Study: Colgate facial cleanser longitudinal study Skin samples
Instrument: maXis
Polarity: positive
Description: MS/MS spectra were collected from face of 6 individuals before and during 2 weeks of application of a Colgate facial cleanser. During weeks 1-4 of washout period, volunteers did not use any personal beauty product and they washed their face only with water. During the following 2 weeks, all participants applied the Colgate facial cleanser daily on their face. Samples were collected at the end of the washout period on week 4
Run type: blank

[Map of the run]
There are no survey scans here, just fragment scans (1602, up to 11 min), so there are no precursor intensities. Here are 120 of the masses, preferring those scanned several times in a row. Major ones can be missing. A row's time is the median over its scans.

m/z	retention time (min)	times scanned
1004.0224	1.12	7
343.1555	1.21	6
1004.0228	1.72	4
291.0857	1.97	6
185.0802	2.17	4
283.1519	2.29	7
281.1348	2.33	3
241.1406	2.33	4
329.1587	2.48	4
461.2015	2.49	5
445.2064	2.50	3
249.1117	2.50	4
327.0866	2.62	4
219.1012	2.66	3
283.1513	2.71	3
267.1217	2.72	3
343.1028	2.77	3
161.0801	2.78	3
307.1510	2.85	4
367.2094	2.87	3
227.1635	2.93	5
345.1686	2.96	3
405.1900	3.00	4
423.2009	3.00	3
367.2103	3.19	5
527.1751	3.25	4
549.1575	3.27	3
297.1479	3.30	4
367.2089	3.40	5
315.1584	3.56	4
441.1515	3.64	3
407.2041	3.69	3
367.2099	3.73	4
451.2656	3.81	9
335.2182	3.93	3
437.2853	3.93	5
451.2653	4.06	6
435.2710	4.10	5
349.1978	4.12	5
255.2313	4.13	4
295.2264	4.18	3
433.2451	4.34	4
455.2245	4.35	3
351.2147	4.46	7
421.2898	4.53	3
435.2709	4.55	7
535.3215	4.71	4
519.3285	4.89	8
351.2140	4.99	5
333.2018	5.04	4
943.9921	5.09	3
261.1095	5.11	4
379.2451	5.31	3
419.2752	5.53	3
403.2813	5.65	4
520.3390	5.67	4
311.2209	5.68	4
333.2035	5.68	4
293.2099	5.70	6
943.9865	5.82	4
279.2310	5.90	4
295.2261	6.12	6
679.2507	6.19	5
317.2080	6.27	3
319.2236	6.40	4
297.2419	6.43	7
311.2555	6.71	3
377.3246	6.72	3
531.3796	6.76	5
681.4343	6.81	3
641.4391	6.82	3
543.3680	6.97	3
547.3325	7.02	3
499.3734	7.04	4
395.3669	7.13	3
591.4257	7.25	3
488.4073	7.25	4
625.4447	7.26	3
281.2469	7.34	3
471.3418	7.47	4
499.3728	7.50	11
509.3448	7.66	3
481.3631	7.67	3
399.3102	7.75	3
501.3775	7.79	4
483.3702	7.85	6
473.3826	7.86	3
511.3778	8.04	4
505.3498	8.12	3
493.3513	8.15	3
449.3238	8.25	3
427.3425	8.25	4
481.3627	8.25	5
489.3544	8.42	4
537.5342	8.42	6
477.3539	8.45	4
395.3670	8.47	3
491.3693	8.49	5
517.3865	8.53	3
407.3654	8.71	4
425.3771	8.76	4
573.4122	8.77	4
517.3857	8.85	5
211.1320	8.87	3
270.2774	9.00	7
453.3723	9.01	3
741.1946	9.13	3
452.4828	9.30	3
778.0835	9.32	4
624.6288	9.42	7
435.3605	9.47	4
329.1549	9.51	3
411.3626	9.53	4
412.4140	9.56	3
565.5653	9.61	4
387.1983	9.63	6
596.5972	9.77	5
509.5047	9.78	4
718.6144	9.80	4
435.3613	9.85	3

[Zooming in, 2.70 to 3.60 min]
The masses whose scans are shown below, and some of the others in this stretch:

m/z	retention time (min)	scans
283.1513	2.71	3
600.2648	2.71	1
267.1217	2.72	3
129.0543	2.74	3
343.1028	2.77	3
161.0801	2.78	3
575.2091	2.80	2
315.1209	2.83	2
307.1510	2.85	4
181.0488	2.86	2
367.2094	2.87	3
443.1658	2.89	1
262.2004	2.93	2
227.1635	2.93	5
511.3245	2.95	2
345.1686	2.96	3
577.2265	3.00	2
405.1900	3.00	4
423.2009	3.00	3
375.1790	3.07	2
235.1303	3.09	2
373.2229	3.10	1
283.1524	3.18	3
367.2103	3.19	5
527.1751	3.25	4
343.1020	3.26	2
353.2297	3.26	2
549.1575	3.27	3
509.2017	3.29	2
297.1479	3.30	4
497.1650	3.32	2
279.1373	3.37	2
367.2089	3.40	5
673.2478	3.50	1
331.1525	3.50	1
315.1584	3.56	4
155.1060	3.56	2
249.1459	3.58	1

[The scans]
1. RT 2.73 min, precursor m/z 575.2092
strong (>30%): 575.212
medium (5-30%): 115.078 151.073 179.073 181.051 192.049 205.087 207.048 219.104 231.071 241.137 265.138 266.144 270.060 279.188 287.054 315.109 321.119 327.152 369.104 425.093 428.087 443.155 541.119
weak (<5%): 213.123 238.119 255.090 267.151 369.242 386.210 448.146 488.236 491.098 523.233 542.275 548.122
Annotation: Best ion formula, uncertain: C27H36NaO12+. This scan alone may not settle the call.

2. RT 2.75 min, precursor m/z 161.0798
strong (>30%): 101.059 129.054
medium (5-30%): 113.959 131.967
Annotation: C7H13O4+; most likely C7H12O4 as [M+H]+. No structure assigned.
Structure candidates for C7H12O4 [M+H]+, most likely first:
- Dimethyl glutarate, COC(=O)CCCC(=O)OC 0.11
- something else 0.89
Fragment ions:
- 101.059 C5H9O2+ loss of C2H4O2
- 129.054 C6H9O3+ loss of CH4O

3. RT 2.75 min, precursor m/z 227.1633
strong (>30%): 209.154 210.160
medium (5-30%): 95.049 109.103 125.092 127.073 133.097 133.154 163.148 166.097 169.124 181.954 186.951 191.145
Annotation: C13H23O3+; most likely C13H22O3 as [M+H]+. No structure assigned.
Fragment ions:
- 95.049 C6H7O+
- 163.148 C12H19+ loss of CH2O2 + H2O
- 209.154 C13H21O2+ loss of H2O

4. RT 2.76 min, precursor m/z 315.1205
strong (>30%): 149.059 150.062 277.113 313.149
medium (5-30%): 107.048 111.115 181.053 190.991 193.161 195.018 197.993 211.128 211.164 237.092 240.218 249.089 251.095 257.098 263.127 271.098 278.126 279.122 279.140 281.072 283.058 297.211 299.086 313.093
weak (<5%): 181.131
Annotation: Best ion formula, uncertain: C18H19O5+. This scan alone may not settle the call. Some main peaks are unassigned, so the spectrum may be mixed.

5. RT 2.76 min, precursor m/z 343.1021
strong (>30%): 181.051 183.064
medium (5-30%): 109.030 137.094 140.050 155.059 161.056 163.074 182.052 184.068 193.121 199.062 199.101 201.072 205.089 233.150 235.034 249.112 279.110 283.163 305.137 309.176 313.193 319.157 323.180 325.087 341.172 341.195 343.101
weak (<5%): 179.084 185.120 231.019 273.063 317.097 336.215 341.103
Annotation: Best ion formula, uncertain: C15H19O9+.
Fragment ions:
- 163.074 C10H11O2+
- 179.084 C14H11+
- 181.051 C9H9O4+
- 183.064 C9H11O4+
- 193.121 C12H17O2+
- 343.101 C15H19O9+ precursor

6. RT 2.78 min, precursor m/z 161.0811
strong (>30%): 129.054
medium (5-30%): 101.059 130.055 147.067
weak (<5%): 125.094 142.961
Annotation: C7H13O4+; most likely C7H12O4 as [M+H]+. No structure assigned.
Structure candidates for C7H12O4 [M+H]+, most likely first:
- Dimethyl glutarate, COC(=O)CCCC(=O)OC 0.12
- dimethyl 2-methylbutanedioate, COC(=O)CC(C)C(=O)OC 0.05
- something else 0.83
Fragment ions:
- 101.059 C5H9O2+ loss of C2H4O2
- 129.054 C6H9O3+ loss of CH4O

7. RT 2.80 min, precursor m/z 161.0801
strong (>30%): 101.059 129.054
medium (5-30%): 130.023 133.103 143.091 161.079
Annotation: C7H13O4+; most likely C7H12O4 as [M+H]+. No structure assigned.
Structure candidates for C7H12O4 [M+H]+, most likely first:
- Dimethyl glutarate, COC(=O)CCCC(=O)OC 0.29
- 5,6-dimethoxyoxan-3-one, COC1CC(=O)COC1OC 0.09
- 3-methoxy-2,6-dioxabicyclo[3.2.1]octan-8-ol, COC1CC2OCC(O1)C2O 0.04
- something else 0.58
Fragment ions:
- 101.059 C5H9O2+ loss of C2H4O2
- 129.054 C6H9O3+ loss of CH4O
- 161.079 C7H13O4+ precursor

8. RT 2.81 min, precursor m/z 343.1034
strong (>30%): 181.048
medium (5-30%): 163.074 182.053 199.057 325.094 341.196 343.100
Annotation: C15H19O9+; most likely C15H18O9 as [M+H]+. No structure assigned. This scan alone may not settle the call.
Fragment ions:
- 163.074 C10H11O2+
- 181.048 C9H9O4+
- 343.100 C15H19O9+ precursor

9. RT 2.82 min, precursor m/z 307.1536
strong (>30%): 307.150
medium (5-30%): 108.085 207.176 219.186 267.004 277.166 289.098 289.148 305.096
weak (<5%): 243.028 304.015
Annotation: Best ion formula, uncertain: C15H24NaO5+. This scan alone may not settle the call.

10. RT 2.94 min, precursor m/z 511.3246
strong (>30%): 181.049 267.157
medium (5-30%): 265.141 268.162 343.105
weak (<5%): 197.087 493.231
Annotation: Composition C26H48NaO8+; not identified further.
Fragment ions:
- 181.049 C9H9O4+

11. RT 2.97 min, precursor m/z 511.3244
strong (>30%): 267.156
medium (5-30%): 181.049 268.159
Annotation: Composition C26H48NaO8+; not identified further.
Fragment ions:
- 181.049 C9H9O4+
- 267.156 C13H24NaO4+

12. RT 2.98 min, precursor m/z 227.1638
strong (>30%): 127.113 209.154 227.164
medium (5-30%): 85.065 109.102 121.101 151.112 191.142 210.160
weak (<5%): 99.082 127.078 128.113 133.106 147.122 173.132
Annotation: C13H23O3+; most likely C13H22O3 as [M+H]+. No structure assigned.
Fragment ions:
- 85.065 C5H9O+
- 99.082 C6H11O+
- 109.102 C8H13+
- 121.101 C9H13+
- 151.112 C10H15O+ loss of C3H8O2
- 173.132 C13H17+ loss of 3 H2O
- 191.142 C13H19O+ loss of 2 H2O
- 209.154 C13H21O2+ loss of H2O
- 227.164 C13H23O3+ precursor

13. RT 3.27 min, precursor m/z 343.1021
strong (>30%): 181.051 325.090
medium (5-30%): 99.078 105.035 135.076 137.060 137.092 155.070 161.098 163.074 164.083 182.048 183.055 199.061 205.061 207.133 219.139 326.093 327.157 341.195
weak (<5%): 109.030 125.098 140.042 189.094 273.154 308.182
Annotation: Composition C15H19O9+; not identified further. Possibly formed in the source.
Fragment ions:
- 105.035 C7H5O+
- 137.060 C8H9O2+
- 155.070 C8H11O3+
- 163.074 C10H11O2+
- 181.051 C9H9O4+
- 199.061 C9H11O5+
- 325.090 C15H17O8+ loss of H2O

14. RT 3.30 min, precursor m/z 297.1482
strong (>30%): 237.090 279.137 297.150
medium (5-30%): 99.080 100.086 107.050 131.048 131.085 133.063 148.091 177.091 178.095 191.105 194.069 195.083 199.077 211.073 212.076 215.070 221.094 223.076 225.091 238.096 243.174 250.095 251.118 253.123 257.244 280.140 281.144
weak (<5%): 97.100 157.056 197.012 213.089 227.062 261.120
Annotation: Composition C19H21O3+; not identified further.
Fragment ions:
- 97.100 C7H13+
- 99.080 C6H11O+
- 107.050 C7H7O+
- 131.048 C9H7O+
- 131.085 C10H11+
- 177.091 C11H13O2+
- 191.105 C12H15O2+
- 199.077 C13H11O2+ loss of C6H10O
- 215.070 C13H11O3+ loss of C6H10
- 223.076 C15H11O2+ loss of C4H10O
- 225.091 C15H13O2+ loss of C4H8O
- 237.090 C16H13O2+ loss of C3H8O
- 253.123 C17H17O2+ loss of C2H4O
- 279.137 C19H19O2+ loss of H2O
- 297.150 C19H21O3+ precursor

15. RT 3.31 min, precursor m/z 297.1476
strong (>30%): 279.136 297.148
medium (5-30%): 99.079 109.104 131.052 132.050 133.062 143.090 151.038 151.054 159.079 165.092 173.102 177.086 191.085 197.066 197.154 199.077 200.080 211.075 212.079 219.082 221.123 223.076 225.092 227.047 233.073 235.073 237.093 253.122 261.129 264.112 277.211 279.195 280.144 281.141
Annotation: Composition C19H21O3+; not identified further.
Structure candidates for C19H20O3 [M+H]+, most likely first:
- Cryptotanshinone, CC1COC2=C1C(=O)C(=O)c1c2ccc2c1CCCC2(C)C 0.07
- acerogenin E, O=C1CCCCc2ccc(O)c(c2)-c2cc(ccc2O)CC1 0.03
- something else 0.90
Fragment ions:
- 151.038 C8H7O3+
- 151.054 C12H7+
- 159.079 C11H11O+
- 165.092 C10H13O2+
- 191.085 C15H11+
- 211.075 C14H11O2+ loss of C5H10O
- 219.082 C16H11O+
- 223.076 C15H11O2+ loss of C4H10O
- 225.092 C15H13O2+ loss of C4H8O
- 253.122 C17H17O2+ loss of C2H4O
- 261.129 C19H17O+ loss of 2 H2O
- 279.136 C19H19O2+ loss of H2O
- 297.148 C19H21O3+ precursor

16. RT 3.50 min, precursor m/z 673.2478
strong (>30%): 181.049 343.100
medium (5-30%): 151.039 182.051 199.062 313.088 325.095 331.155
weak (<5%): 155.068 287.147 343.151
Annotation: Composition C34H41O14+; not identified further. Likely class: Tannins.
Fragment ions:
- 151.039 C8H7O3+
- 181.049 C9H9O4+
- 287.147 C14H23O6+
- 313.088 C21H13O3+
- 331.155 C19H23O5+
- 343.100 C15H19O9+
- 343.151 C20H23O5+

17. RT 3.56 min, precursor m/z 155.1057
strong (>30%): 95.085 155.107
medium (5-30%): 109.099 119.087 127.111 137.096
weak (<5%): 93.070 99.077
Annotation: C9H15O2+; most likely C9H14O2 as [M+H]+. No structure assigned. Likely class: Lactones.
Structure candidates for C9H14O2 [M+H]+, most likely first:
- Octahydrocoumarin, trans-(-)-, O=C1CCC2CCCCC2O1 0.33
- 5-pent-1-enyloxolan-2-one, CCCC=CC1CCC(=O)O1 0.18
- 5-(3-methylbut-1-enyl)oxolan-2-one, CC(C)C=CC1CCC(=O)O1 0.05
- 5-(2,2-dimethylcyclopropyl)oxolan-2-one, CC1(C)CC1C1CCC(=O)O1 0.03
- something else 0.41
Fragment ions:
- 93.070 C7H9+ loss of C2H6O2
- 95.085 C7H11+ loss of C2H4O2
- 127.111 C8H15O+ loss of CO
- 137.096 C9H13O+ loss of H2O
- 155.107 C9H15O2+ precursor

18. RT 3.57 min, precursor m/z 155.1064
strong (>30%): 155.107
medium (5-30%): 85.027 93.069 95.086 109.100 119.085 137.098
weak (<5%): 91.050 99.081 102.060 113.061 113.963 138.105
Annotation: Composition C9H15O2+; not identified further. Likely class: Lactones.
Fragment ions:
- 85.027 C4H5O2+ loss of C5H10
- 93.069 C7H9+ loss of C2H6O2
- 95.086 C7H11+ loss of C2H4O2
- 99.081 C6H11O+ loss of C3H4O
- 109.100 C8H13+ loss of CH2O2
- 113.061 C6H9O2+ loss of C3H6
- 119.085 C9H11+ loss of 2 H2O
- 155.107 C9H15O2+ precursor

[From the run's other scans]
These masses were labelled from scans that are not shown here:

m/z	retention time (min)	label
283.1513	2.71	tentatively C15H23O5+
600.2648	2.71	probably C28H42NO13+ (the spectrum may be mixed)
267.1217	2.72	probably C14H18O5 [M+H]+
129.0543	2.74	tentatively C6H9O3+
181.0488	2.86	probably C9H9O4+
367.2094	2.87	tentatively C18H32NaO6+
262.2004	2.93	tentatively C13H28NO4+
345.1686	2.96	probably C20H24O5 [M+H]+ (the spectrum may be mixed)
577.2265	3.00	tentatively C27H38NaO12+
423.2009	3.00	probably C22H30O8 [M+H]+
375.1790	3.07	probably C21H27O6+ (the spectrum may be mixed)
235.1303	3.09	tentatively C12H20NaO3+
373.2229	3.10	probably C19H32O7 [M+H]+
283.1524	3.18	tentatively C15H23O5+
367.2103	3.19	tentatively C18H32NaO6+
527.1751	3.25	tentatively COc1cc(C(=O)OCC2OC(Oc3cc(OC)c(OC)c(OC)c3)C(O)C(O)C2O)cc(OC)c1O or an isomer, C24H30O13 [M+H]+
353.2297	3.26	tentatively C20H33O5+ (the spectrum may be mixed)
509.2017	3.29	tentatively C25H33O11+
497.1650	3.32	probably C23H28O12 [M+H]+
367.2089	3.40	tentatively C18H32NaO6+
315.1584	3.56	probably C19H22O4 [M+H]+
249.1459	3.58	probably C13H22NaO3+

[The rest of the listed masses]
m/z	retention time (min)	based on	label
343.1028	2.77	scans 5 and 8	probably C15H18O9 [M+H]+
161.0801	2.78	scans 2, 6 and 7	probably C7H12O4 [M+H]+
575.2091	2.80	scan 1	tentatively C27H36NaO12+
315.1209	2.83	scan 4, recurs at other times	tentatively C18H19O5+ (the spectrum may be mixed) (perhaps background, or a peak's tail)
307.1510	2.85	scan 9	tentatively C15H24NaO5+
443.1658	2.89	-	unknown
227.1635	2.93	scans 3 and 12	probably C13H22O3 [M+H]+
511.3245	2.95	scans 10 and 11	C26H48NaO8+
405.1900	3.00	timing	probably [M+H-H2O]+ of the molecule that gives 423.2009 (C22H30O8)
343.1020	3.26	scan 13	C15H19O9+
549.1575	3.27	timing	probably [M+Na]+ of the molecule that gives 527.1751 (C24H30O13)
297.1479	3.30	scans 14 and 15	C19H21O3+
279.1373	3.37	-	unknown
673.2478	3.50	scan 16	C34H41O14+
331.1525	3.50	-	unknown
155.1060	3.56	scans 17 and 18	probably C9H14O2 [M+H]+

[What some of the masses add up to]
- At 3.00 min, 2 masses probably come from one molecule, C22H30O8: 423.2009 [M+H]+ and 405.1900 [M+H-H2O]+.
- At 3.25 min, 2 masses probably come from one molecule, tentatively COc1cc(C(=O)OCC2OC(Oc3cc(OC)c(OC)c(OC)c3)C(O)C(O)C2O)cc(OC)c1O or an isomer (C24H30O13): 527.1751 [M+H]+ and 549.1575 [M+Na]+.